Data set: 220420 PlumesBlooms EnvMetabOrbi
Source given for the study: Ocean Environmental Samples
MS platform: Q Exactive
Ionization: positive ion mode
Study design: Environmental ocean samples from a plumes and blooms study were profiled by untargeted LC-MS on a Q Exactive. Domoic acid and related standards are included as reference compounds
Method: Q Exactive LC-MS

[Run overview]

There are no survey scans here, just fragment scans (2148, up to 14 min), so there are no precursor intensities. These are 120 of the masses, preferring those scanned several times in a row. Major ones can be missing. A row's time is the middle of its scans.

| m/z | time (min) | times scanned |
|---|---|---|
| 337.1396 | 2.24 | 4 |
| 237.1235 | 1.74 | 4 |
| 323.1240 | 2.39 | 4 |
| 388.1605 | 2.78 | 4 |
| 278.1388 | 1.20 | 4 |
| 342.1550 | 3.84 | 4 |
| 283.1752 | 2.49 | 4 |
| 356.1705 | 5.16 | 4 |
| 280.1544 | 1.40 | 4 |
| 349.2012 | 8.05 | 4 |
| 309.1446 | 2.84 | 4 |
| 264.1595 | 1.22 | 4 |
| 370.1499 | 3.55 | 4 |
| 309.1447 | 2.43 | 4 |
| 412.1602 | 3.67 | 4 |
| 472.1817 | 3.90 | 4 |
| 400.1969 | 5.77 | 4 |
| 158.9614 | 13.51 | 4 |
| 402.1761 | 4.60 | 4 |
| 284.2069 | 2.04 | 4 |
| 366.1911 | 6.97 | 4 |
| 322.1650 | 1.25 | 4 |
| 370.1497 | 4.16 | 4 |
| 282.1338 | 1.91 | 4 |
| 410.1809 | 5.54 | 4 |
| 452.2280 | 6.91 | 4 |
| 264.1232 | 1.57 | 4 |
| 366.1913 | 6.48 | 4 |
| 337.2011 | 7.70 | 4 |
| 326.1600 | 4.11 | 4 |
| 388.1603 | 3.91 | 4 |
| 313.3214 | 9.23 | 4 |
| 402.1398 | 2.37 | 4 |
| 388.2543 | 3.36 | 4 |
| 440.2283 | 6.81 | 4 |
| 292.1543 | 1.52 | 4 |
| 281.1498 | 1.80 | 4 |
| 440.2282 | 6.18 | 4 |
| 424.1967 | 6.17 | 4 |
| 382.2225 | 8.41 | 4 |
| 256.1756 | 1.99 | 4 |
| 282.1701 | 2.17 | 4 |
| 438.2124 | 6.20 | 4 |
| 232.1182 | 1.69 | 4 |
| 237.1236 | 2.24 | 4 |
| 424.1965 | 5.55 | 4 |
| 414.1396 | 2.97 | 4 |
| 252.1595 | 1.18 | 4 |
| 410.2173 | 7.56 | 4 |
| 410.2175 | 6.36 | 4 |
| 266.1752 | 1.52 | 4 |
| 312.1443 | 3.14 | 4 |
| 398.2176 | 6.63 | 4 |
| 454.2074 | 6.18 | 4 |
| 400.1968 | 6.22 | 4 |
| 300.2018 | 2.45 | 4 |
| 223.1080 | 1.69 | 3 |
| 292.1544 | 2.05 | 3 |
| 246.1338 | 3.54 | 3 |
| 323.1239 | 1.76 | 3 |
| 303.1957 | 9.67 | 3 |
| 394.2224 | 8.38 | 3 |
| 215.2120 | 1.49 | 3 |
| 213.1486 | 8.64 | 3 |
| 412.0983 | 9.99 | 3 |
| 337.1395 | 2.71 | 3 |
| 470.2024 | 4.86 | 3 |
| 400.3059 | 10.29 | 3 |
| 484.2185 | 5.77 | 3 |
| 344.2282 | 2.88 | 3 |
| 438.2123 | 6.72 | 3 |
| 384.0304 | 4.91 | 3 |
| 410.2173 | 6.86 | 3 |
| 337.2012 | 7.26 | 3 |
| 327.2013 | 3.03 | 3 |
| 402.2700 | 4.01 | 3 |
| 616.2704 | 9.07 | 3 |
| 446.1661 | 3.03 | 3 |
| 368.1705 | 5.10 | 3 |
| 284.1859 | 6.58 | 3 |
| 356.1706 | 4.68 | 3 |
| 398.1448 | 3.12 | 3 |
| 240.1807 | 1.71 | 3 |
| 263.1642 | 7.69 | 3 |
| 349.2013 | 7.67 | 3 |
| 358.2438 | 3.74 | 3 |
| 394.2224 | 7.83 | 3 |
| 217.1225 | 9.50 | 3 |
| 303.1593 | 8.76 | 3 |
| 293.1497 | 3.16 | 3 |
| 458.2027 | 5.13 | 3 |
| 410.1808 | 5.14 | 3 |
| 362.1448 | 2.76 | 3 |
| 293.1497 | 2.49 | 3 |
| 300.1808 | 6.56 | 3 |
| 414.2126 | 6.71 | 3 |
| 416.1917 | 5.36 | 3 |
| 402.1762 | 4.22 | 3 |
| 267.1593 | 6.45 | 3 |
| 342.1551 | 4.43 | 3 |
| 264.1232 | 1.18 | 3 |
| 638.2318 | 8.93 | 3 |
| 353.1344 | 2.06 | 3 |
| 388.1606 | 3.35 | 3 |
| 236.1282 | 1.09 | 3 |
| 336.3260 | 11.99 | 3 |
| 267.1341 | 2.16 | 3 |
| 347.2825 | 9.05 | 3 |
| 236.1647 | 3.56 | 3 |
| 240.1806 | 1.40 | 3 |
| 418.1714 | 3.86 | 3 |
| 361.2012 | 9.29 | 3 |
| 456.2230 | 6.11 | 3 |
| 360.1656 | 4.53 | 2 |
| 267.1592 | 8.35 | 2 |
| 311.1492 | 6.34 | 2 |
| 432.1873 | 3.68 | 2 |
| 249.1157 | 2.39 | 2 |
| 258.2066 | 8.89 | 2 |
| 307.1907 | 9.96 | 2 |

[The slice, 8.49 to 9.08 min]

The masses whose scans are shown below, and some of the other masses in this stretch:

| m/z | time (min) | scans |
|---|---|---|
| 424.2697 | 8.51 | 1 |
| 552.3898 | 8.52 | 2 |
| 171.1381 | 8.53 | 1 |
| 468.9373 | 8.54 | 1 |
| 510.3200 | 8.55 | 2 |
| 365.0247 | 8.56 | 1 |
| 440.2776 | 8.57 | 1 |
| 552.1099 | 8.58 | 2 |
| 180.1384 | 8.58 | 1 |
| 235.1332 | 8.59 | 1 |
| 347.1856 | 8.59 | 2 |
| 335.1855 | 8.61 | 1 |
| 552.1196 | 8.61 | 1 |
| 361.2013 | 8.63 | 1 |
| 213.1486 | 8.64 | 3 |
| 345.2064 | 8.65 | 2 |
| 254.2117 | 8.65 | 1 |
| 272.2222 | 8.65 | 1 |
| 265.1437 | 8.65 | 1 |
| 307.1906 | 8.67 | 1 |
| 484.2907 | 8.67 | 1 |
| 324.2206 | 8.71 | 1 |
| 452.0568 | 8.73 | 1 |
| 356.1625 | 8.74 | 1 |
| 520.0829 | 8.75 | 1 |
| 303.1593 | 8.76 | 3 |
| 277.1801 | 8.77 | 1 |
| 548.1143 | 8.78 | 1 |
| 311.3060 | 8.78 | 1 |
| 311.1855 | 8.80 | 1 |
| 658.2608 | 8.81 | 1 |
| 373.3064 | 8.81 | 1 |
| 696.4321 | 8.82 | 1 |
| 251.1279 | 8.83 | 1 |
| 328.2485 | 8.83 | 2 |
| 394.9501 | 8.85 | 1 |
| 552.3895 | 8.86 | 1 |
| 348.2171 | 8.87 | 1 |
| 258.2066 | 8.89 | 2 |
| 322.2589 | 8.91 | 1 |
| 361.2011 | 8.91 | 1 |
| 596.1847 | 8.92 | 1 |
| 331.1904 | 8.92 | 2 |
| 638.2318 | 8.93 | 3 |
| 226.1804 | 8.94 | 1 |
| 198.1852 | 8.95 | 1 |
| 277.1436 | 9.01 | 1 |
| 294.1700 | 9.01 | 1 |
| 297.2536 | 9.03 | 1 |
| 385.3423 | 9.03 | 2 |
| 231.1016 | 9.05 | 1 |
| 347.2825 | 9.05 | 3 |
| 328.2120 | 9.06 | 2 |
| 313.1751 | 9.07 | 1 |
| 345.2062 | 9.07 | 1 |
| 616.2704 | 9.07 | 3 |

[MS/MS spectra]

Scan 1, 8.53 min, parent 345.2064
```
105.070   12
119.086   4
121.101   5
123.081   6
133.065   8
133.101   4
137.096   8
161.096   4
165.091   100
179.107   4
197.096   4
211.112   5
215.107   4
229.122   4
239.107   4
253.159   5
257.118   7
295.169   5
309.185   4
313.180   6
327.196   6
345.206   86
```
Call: Composition C21H29O4+; not identified further.
Peaks: 105.070 = C8H9+ | 121.101 = C9H13+ | 123.081 = C8H11O+ | 133.065 = C9H9O+ | 133.101 = C10H13+ | 137.096 = C9H13O+ | 161.096 = C11H13O+ | 165.091 = C10H13O2+ | 179.107 = C11H15O2+ | 211.112 = C15H15O+ | 215.107 = C14H15O2+ | 253.159 = C18H21O+ (C3H8O3 lost) | 257.118 = C16H17O3+ (C5H12O lost) | 295.169 = C20H23O2+ | 309.185 = C21H25O2+ (2 H2O lost) | 313.180 = C20H25O3+ (CH4O lost) | 327.196 = C21H27O3+ (H2O lost) | 345.206 = C21H29O4+ precursor

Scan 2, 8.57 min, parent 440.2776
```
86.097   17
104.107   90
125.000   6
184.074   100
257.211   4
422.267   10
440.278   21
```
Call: Level 3: LPC 12:0 | C20H42NO7P | [M+H]+.
Peaks: 86.097 = C5H12N+ | 104.107 = C5H14NO+ | 125.000 = C2H6O4P+ | 184.074 = C5H15NO4P+ | 257.211 = C15H29O3+ | 422.267 = C20H41NO6P+ (H2O lost) | 440.278 = C20H43NO7P+ precursor

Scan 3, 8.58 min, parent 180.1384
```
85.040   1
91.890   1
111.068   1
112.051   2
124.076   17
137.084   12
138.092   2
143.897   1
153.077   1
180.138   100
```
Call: Composition C11H18NO+; not identified further.
Peaks: 124.076 = C7H10NO+ (C4H8 lost) | 137.084 = C8H11NO+• | 138.092 = C8H12NO+ (C3H6 lost) | 180.138 = C11H18NO+ precursor

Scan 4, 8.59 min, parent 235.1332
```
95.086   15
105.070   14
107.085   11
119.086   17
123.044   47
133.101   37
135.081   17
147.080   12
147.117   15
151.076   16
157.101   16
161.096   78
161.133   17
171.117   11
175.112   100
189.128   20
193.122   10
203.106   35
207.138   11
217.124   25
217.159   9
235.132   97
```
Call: Composition C14H19O3+; not identified further.
Peaks: 95.086 = C7H11+ | 105.070 = C8H9+ | 107.085 = C8H11+ | 119.086 = C9H11+ | 123.044 = C7H7O2+ | 133.101 = C10H13+ | 135.081 = C9H11O+ | 147.080 = C10H11O+ (C4H8O2 lost) | 147.117 = C11H15+ (C3H4O3 lost) | 151.076 = C9H11O2+ (C5H8O lost) | 157.101 = C12H13+ (C2H6O3 lost) | 161.096 = C11H13O+ (C3H6O2 lost) | 161.133 = C12H17+ (C2H2O3 lost) | 171.117 = C13H15+ (CH2O2 + H2O lost) | 175.112 = C12H15O+ (C2H4O2 lost) | 189.128 = C13H17O+ (CH2O2 lost) | 193.122 = C12H17O2+ (C2H2O lost) | 203.106 = C13H15O2+ (CH4O lost) | 207.138 = C13H19O2+ (CO lost) | 235.132 = C14H19O3+ precursor

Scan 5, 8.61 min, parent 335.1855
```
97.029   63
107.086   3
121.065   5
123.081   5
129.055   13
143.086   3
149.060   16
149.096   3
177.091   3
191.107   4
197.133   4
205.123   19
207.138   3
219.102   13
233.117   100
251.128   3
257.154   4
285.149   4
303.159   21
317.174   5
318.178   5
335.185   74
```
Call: Composition C19H27O5+; not identified further.
Peaks: 97.029 = C5H5O2+ | 121.065 = C8H9O+ | 123.081 = C8H11O+ | 129.055 = C6H9O3+ | 149.060 = C9H9O2+ | 205.123 = C13H17O2+ | 219.102 = C13H15O3+ | 233.117 = C14H17O3+ | 257.154 = C17H21O2+ (C2H6O3 lost) | 303.159 = C18H23O4+ (CH4O lost) | 317.174 = C19H25O4+ (H2O lost) | 335.185 = C19H27O5+ precursor

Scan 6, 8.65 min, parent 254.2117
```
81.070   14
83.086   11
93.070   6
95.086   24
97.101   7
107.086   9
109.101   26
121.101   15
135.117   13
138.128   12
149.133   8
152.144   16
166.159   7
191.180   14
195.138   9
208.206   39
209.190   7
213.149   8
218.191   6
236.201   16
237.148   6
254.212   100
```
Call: Composition C15H28NO2+; not identified further.
Peaks: 81.070 = C6H9+ | 83.086 = C6H11+ | 93.070 = C7H9+ | 95.086 = C7H11+ | 97.101 = C7H13+ | 107.086 = C8H11+ | 109.101 = C8H13+ | 121.101 = C9H13+ | 135.117 = C10H15+ | 138.128 = C9H16N+ | 149.133 = C11H17+ | 152.144 = C10H18N+ | 166.159 = C11H20N+ (C4H8O2 lost) | 191.180 = C14H23+ (CH5NO2 lost) | 195.138 = C12H19O2+ (C3H9N lost) | 208.206 = C14H26N+ (CH2O2 lost) | 209.190 = C14H25O+ (CH3NO lost) | 218.191 = C15H24N+ (2 H2O lost) | 236.201 = C15H26NO+ (H2O lost) | 254.212 = C15H28NO2+ precursor

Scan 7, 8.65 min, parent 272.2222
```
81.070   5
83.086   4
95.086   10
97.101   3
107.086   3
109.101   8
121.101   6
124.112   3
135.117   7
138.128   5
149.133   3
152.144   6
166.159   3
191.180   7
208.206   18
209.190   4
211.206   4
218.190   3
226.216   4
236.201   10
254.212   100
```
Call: Ion C15H30NO3+, likely [M+H]+ of C15H29NO3; structure open.
Chance of each structure for C15H29NO3 [M+H]+: 0.16 15-amino-15-oxopentadecanoic acid, NC(=O)CCCCCCCCCCCCCC(=O)O (in silico) | 0.84 none of these
Peaks: 81.070 = C6H9+ | 95.086 = C7H11+ | 109.101 = C8H13+ | 121.101 = C9H13+ | 135.117 = C10H15+ | 138.128 = C9H16N+ | 152.144 = C10H18N+ | 191.180 = C14H23+ | 208.206 = C14H26N+ (CH2O2 + H2O lost) | 236.201 = C15H26NO+ (2 H2O lost) | 254.212 = C15H28NO2+ (H2O lost)

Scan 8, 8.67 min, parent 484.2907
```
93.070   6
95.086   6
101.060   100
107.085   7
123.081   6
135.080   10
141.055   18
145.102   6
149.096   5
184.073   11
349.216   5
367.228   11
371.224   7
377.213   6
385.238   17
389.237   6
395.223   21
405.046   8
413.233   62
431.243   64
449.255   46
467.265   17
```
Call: Ion C25H42NO8+, likely [M+NH4]+ of C25H38O8; structure open.
Peaks: 93.070 = C7H9+ | 95.086 = C7H11+ | 101.060 = C5H9O2+ | 107.085 = C8H11+ | 123.081 = C8H11O+ | 135.080 = C9H11O+ | 141.055 = C7H9O3+ | 145.102 = C11H13+ | 149.096 = C10H13O+ | 349.216 = C24H29O2+ | 367.228 = C24H31O3+ | 385.238 = C24H33O4+ | 395.223 = C25H31O4+ | 413.233 = C25H33O5+ | 431.243 = C25H35O6+ (2 H2O + NH3 lost) | 449.255 = C25H37O7+ (H2O + NH3 lost) | 467.265 = C25H39O8+ (NH3 lost)

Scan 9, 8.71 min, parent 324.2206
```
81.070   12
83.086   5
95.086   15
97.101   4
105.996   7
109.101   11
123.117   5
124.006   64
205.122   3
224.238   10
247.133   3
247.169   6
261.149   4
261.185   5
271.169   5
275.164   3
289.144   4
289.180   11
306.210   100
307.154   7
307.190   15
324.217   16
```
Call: Ion C15H34NO4S+, likely [M+H]+ of C15H33NO4S; structure open. Class: Organic sulfonic acids and derivatives.
Chance of each structure for C15H33NO4S [M+H]+: 0.13 CCCCCCCCCCCCC(O)C(N)CS(=O)(=O)O (in silico) | 0.03 CC(C)CCCCCCCCCC(O)C(N)CS(=O)(=O)O (in silico) | 0.84 none of these
Peaks: 81.070 = C6H9+ | 83.086 = C6H11+ | 95.086 = C7H11+ | 105.996 = C2H4NO2S+ | 109.101 = C8H13+ | 123.117 = C9H15+ | 124.006 = C2H6NO3S+ | 224.238 = C15H30N+ | 306.210 = C15H32NO3S+ (H2O lost)

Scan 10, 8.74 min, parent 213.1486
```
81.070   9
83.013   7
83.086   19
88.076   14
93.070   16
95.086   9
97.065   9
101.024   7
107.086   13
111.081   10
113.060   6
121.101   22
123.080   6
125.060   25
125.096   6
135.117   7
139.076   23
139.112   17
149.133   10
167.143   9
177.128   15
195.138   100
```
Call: Ion C12H21O3+, likely [M+H]+ of C12H20O3; structure open.
Peaks: 81.070 = C6H9+ | 83.013 = C4H3O2+ | 83.086 = C6H11+ | 93.070 = C7H9+ | 95.086 = C7H11+ | 97.065 = C6H9O+ | 101.024 = C4H5O3+ | 107.086 = C8H11+ | 111.081 = C7H11O+ | 113.060 = C6H9O2+ | 121.101 = C9H13+ (C3H8O3 lost) | 123.080 = C8H11O+ (C4H10O2 lost) | 125.060 = C7H9O2+ (C5H12O lost) | 125.096 = C8H13O+ (C4H8O2 lost) | 135.117 = C10H15+ (C2H6O3 lost) | 139.076 = C8H11O2+ (C4H10O lost) | 139.112 = C9H15O+ (C3H6O2 lost) | 149.133 = C11H17+ (CH2O2 + H2O lost) | 167.143 = C11H19O+ (CH2O2 lost) | 177.128 = C12H17O+ (2 H2O lost) | 195.138 = C12H19O2+ (H2O lost)

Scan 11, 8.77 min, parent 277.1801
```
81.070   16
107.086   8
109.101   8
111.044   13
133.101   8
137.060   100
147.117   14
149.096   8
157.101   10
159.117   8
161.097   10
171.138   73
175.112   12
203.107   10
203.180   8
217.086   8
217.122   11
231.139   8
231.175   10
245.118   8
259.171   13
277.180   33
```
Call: Composition C17H25O3+; not identified further.
Peaks: 81.070 = C6H9+ | 107.086 = C8H11+ | 109.101 = C8H13+ | 111.044 = C6H7O2+ | 133.101 = C10H13+ | 137.060 = C8H9O2+ | 147.117 = C11H15+ | 149.096 = C10H13O+ | 157.101 = C12H13+ | 159.117 = C12H15+ | 161.097 = C11H13O+ | 171.138 = C10H19O2+ | 175.112 = C12H15O+ | 203.107 = C13H15O2+ (C4H10O lost) | 203.180 = C15H23+ (C2H2O3 lost) | 217.122 = C14H17O2+ (C3H8O lost) | 231.139 = C15H19O2+ (C2H6O lost) | 231.175 = C16H23O+ (CH2O2 lost) | 277.180 = C17H25O3+ precursor

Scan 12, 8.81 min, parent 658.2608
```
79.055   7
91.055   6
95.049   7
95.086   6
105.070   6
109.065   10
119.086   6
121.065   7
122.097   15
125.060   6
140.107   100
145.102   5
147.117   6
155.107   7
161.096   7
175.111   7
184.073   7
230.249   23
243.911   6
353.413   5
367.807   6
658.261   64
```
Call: Fragments with one fitting formula: 147.117 C11H15+, 145.102 C11H13+, 140.107 C8H14NO+, 125.060 C7H9O2+, 122.097 C8H12N+, 121.065 C8H9O+, 119.086 C9H11+, 109.065 C7H9O+, 105.070 C8H9+, 95.086 C7H11+, 95.049 C6H7O+, 91.055 C7H7+, 79.055 C6H7+. Tentative formulas, best first: C32H40N3O12+ 0.15.

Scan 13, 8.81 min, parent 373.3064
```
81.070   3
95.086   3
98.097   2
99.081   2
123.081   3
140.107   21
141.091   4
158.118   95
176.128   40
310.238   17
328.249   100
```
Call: Best ion formula, uncertain: C20H41N2O4+.
Peaks: 140.107 = C8H14NO+ | 158.118 = C8H16NO2+ | 176.128 = C8H18NO3+ | 310.238 = C18H32NO3+ | 328.249 = C18H34NO4+ (C2H7N lost)

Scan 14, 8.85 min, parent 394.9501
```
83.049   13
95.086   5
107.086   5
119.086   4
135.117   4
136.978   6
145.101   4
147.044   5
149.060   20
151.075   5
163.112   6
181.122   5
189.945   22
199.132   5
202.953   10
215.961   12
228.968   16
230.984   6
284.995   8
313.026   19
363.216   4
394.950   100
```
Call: Fragments with one fitting formula: 163.112 C11H15O+, 145.101 C11H13+, 135.117 C10H15+, 119.086 C9H11+, 107.086 C8H11+, 95.086 C7H11+, 83.049 C5H7O+.

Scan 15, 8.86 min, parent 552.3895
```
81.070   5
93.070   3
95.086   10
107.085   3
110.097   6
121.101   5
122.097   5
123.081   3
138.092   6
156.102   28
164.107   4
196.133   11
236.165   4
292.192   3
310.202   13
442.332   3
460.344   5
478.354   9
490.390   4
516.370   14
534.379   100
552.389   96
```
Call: Composition C31H54NO7+; not identified further.
Peaks: 81.070 = C6H9+ | 95.086 = C7H11+ | 110.097 = C7H12N+ | 121.101 = C9H13+ | 122.097 = C8H12N+ | 138.092 = C8H12NO+ | 156.102 = C8H14NO2+ | 196.133 = C11H18NO2+ | 236.165 = C14H22NO2+ | 310.202 = C17H28NO4+ | 460.344 = C28H46NO4+ (C3H8O3 lost) | 478.354 = C28H48NO5+ (C3H6O2 lost) | 490.390 = C30H52NO4+ (CH2O3 lost) | 516.370 = C31H50NO5+ (2 H2O lost) | 534.379 = C31H52NO6+ (H2O lost) | 552.389 = C31H54NO7+ precursor

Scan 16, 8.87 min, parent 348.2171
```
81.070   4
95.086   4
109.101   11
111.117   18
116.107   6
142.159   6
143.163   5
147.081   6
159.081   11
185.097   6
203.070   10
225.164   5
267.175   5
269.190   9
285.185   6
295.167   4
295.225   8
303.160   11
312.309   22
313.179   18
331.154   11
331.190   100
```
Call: Composition C20H30NO4+; not identified further.
Peaks: 81.070 = C6H9+ | 95.086 = C7H11+ | 109.101 = C8H13+ | 111.117 = C8H15+ | 147.081 = C10H11O+ | 159.081 = C11H11O+ | 185.097 = C13H13O+ | 203.070 = C12H11O3+ | 225.164 = C17H21+ | 267.175 = C19H23O+ | 269.190 = C19H25O+ (CH5NO3 lost) | 285.185 = C19H25O2+ (CH5NO2 lost) | 331.190 = C20H27O4+ (NH3 lost)

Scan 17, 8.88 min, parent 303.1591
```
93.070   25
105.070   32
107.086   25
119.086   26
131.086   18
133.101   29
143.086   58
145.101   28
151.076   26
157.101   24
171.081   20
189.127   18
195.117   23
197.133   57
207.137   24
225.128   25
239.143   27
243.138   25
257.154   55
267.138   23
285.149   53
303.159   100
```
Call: Composition C18H23O4+; not identified further.
Peaks: 93.070 = C7H9+ | 105.070 = C8H9+ | 107.086 = C8H11+ | 119.086 = C9H11+ | 131.086 = C10H11+ | 133.101 = C10H13+ | 143.086 = C11H11+ | 145.101 = C11H13+ | 151.076 = C9H11O2+ | 157.101 = C12H13+ | 171.081 = C12H11O+ | 189.127 = C13H17O+ | 195.117 = C15H15+ | 197.133 = C15H17+ | 207.137 = C13H19O2+ (C5H4O2 lost) | 225.128 = C16H17O+ (C2H6O3 lost) | 239.143 = C17H19O+ (CH2O2 + H2O lost) | 243.138 = C16H19O2+ (C2H4O2 lost) | 257.154 = C17H21O2+ (CH2O2 lost) | 267.138 = C18H19O2+ (2 H2O lost) | 285.149 = C18H21O3+ (H2O lost) | 303.159 = C18H23O4+ precursor

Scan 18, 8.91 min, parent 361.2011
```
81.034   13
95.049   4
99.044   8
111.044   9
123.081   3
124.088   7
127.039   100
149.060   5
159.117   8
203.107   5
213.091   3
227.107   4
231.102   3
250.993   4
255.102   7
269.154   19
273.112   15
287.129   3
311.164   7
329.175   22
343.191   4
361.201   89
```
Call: Composition C21H29O5+; not identified further.
Peaks: 81.034 = C5H5O+ | 95.049 = C6H7O+ | 99.044 = C5H7O2+ | 111.044 = C6H7O2+ | 127.039 = C6H7O3+ | 149.060 = C9H9O2+ | 159.117 = C12H15+ | 203.107 = C13H15O2+ | 269.154 = C18H21O2+ (C3H8O3 lost) | 273.112 = C16H17O4+ (C5H12O lost) | 311.164 = C20H23O3+ | 329.175 = C20H25O4+ (CH4O lost) | 343.191 = C21H27O4+ (H2O lost) | 361.201 = C21H29O5+ precursor

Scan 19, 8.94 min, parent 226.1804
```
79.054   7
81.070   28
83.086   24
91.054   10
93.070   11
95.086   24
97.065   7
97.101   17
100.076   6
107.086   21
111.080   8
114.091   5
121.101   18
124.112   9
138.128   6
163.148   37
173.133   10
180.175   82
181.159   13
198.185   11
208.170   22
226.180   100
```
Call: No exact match. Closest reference: Brassylic acid, O=C(O)CCCCCCCCCCCC(=O)O ([M+H-H2O]+ 227.1642), shifted by -0.9840 (+HN -O). 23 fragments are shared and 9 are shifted. That gives C13H24NO2+. Suggests O replaced by NH (such as acid to amide). The link is tentative.
Peaks: 79.054 = C6H7+ | 81.070 = C6H9+ | 83.086 = C6H11+ | 91.054 = C7H7+ | 93.070 = C7H9+ | 95.086 = C7H11+ | 97.065 = C6H9O+ | 97.101 = C7H13+ | 100.076 = C5H10NO+ | 107.086 = C8H11+ | 111.080 = C7H11O+ | 114.091 = C6H12NO+ | 121.101 = C9H13+ | 124.112 = C8H14N+ | 138.128 = C9H16N+ (C4H8O2 lost) | 163.148 = C12H19+ (CH5NO2 lost) | 173.133 = C13H17+ (2 H2O + NH3 lost) | 180.175 = C12H22N+ (CH2O2 lost) | 181.159 = C12H21O+ (CH3NO lost) | 208.170 = C13H22NO+ (H2O lost) | 226.180 = C13H24NO2+ precursor

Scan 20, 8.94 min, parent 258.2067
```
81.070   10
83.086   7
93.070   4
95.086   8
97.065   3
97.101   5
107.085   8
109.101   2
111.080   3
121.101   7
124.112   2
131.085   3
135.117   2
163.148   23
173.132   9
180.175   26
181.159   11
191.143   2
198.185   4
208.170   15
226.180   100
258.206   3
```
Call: Composition C14H28NO3+; not identified further. Class: Fatty Acyls.
Peaks: 81.070 = C6H9+ | 83.086 = C6H11+ | 95.086 = C7H11+ | 97.101 = C7H13+ | 107.085 = C8H11+ | 121.101 = C9H13+ | 163.148 = C12H19+ | 173.132 = C13H17+ | 180.175 = C12H22N+ (C2H6O3 lost) | 181.159 = C12H21O+ (C2H7NO2 lost) | 198.185 = C12H24NO+ (C2H4O2 lost) | 208.170 = C13H22NO+ | 226.180 = C13H24NO2+ (CH4O lost) | 258.206 = C14H28NO3+ precursor

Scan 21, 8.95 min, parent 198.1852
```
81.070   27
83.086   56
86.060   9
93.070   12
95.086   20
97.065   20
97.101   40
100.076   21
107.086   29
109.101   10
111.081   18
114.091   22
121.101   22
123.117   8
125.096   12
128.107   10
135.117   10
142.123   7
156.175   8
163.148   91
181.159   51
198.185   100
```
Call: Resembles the [M+H-H2O]+ spectrum of 3-hydroxylauric acid (CCCCCCCCCC(O)CC(=O)O, m/z 199.1693); the precursor differs by +HN -O. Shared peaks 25, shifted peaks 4. That gives C12H24NO+. Reads as O replaced by NH (such as acid to amide).
Peaks: 81.070 = C6H9+ | 83.086 = C6H11+ | 86.060 = C4H8NO+ | 93.070 = C7H9+ | 95.086 = C7H11+ | 97.065 = C6H9O+ | 97.101 = C7H13+ | 100.076 = C5H10NO+ (C7H14 lost) | 107.086 = C8H11+ | 109.101 = C8H13+ (C4H11NO lost) | 111.081 = C7H11O+ (C5H13N lost) | 114.091 = C6H12NO+ (C6H12 lost) | 121.101 = C9H13+ | 123.117 = C9H15+ (C3H9NO lost) | 125.096 = C8H13O+ (C4H11N lost) | 128.107 = C7H14NO+ (C5H10 lost) | 135.117 = C10H15+ | 142.123 = C8H16NO+ (C4H8 lost) | 163.148 = C12H19+ (H2O + NH3 lost) | 181.159 = C12H21O+ (NH3 lost) | 198.185 = C12H24NO+ precursor

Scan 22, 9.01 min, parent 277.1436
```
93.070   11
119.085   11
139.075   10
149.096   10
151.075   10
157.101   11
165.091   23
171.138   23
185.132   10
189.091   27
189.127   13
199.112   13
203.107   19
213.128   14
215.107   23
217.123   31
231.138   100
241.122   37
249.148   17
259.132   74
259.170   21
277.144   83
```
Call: Composition C16H21O4+; not identified further.
Peaks: 93.070 = C7H9+ | 119.085 = C9H11+ | 139.075 = C8H11O2+ | 149.096 = C10H13O+ | 151.075 = C9H11O2+ | 157.101 = C12H13+ | 165.091 = C10H13O2+ | 185.132 = C14H17+ (C2H4O4 lost) | 189.091 = C12H13O2+ (C4H8O2 lost) | 189.127 = C13H17O+ (C3H4O3 lost) | 199.112 = C14H15O+ (C2H6O3 lost) | 203.107 = C13H15O2+ (C3H6O2 lost) | 213.128 = C15H17O+ (CH2O2 + H2O lost) | 215.107 = C14H15O2+ (C2H6O2 lost) | 217.123 = C14H17O2+ (C2H4O2 lost) | 231.138 = C15H19O2+ (CH2O2 lost) | 241.122 = C16H17O2+ (2 H2O lost) | 249.148 = C15H21O3+ (CO lost) | 277.144 = C16H21O4+ precursor

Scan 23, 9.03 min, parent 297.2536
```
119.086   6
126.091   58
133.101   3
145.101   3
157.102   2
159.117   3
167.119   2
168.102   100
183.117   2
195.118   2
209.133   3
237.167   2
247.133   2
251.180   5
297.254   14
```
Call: Ion C17H33N2O2+, likely [M+H]+ of C17H32N2O2; structure open.
Peaks: 119.086 = C9H11+ | 126.091 = C7H12NO+ | 168.102 = C9H14NO2+ | 297.254 = C17H33N2O2+ precursor

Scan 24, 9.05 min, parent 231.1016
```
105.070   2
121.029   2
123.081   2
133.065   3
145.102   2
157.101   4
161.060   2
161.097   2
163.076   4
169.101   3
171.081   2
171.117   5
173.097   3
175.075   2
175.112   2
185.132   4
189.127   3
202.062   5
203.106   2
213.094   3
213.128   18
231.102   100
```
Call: Composition C14H15O3+; not identified further.
Peaks: 105.070 = C8H9+ | 121.029 = C7H5O2+ | 123.081 = C8H11O+ | 133.065 = C9H9O+ (C5H6O2 lost) | 145.102 = C11H13+ (C3H2O3 lost) | 157.101 = C12H13+ (C2H2O3 lost) | 161.060 = C10H9O2+ (C4H6O lost) | 161.097 = C11H13O+ (C3H2O2 lost) | 163.076 = C10H11O2+ (C4H4O lost) | 169.101 = C13H13+ (CH2O3 lost) | 171.081 = C12H11O+ (C2H4O2 lost) | 173.097 = C12H13O+ (C2H2O2 lost) | 175.075 = C11H11O2+ (C3H4O lost) | 175.112 = C12H15O+ (C2O2 lost) | 202.062 = C12H10O3+• | 203.106 = C13H15O2+ (CO lost) | 231.102 = C14H15O3+ precursor

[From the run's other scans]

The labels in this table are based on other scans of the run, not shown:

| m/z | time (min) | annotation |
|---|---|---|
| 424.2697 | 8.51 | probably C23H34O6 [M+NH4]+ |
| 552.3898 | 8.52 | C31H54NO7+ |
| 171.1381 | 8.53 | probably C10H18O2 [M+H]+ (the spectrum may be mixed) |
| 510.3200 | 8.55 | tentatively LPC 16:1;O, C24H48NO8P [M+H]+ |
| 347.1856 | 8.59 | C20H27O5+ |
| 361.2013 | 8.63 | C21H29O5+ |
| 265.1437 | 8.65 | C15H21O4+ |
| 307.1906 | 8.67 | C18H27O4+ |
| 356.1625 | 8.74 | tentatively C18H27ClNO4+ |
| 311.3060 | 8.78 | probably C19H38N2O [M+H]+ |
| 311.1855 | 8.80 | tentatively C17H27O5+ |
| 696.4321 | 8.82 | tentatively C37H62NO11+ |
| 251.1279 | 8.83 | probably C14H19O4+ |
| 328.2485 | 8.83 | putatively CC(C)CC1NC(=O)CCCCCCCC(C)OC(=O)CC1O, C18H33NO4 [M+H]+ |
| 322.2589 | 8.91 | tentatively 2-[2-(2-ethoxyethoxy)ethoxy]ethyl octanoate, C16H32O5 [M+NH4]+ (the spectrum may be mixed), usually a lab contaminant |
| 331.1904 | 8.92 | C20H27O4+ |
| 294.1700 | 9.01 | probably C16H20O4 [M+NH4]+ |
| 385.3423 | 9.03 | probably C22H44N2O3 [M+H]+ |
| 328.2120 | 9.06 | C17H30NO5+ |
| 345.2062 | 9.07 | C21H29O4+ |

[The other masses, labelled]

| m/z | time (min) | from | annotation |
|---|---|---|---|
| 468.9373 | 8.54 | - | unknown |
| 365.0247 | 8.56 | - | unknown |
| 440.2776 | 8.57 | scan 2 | LPC 12:0, C20H42NO7P [M+H]+ |
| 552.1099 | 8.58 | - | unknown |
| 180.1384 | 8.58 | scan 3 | C11H18NO+ |
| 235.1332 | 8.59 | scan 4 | C14H19O3+ |
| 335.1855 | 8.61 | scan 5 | C19H27O5+ |
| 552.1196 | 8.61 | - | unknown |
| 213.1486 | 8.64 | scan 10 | probably C12H20O3 [M+H]+ |
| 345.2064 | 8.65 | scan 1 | C21H29O4+ |
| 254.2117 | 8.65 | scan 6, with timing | probably [M+H-H2O]+ of the molecule that gives 272.2222 (C15H29NO3) |
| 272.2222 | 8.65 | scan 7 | probably C15H29NO3 [M+H]+ |
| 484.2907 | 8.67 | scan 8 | probably C25H38O8 [M+NH4]+ |
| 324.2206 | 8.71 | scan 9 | probably C15H33NO4S [M+H]+ |
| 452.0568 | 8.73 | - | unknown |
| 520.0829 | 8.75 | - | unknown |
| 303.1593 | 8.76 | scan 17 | C18H23O4+ |
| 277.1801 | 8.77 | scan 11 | C17H25O3+ |
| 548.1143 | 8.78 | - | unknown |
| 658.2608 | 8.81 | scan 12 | unknown |
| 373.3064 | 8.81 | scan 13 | tentatively C20H41N2O4+ |
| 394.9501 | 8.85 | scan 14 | unknown |
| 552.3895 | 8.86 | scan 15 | C31H54NO7+ |
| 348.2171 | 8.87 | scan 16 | C20H30NO4+ |
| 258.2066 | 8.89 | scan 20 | C14H28NO3+ |
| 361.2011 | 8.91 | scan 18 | C21H29O5+ |
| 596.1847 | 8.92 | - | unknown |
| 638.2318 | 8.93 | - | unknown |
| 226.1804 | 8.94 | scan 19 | C13H24NO2+ |
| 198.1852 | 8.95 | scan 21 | C12H24NO+ |
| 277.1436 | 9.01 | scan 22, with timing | probably [M+H]+ of the molecule that gives 294.1700 (C16H20O4) |
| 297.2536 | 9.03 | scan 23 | probably C17H32N2O2 [M+H]+ |
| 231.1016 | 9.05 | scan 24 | C14H15O3+ |
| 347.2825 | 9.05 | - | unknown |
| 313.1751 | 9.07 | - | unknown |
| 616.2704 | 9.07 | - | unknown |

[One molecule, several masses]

- At 8.65 min, 2 masses probably come from one molecule, C15H29NO3: 272.2222 [M+H]+ and 254.2117 [M+H-H2O]+.
- At 9.01 min, 2 masses probably come from one molecule, C16H20O4: 294.1700 [M+NH4]+ and 277.1436 [M+H]+.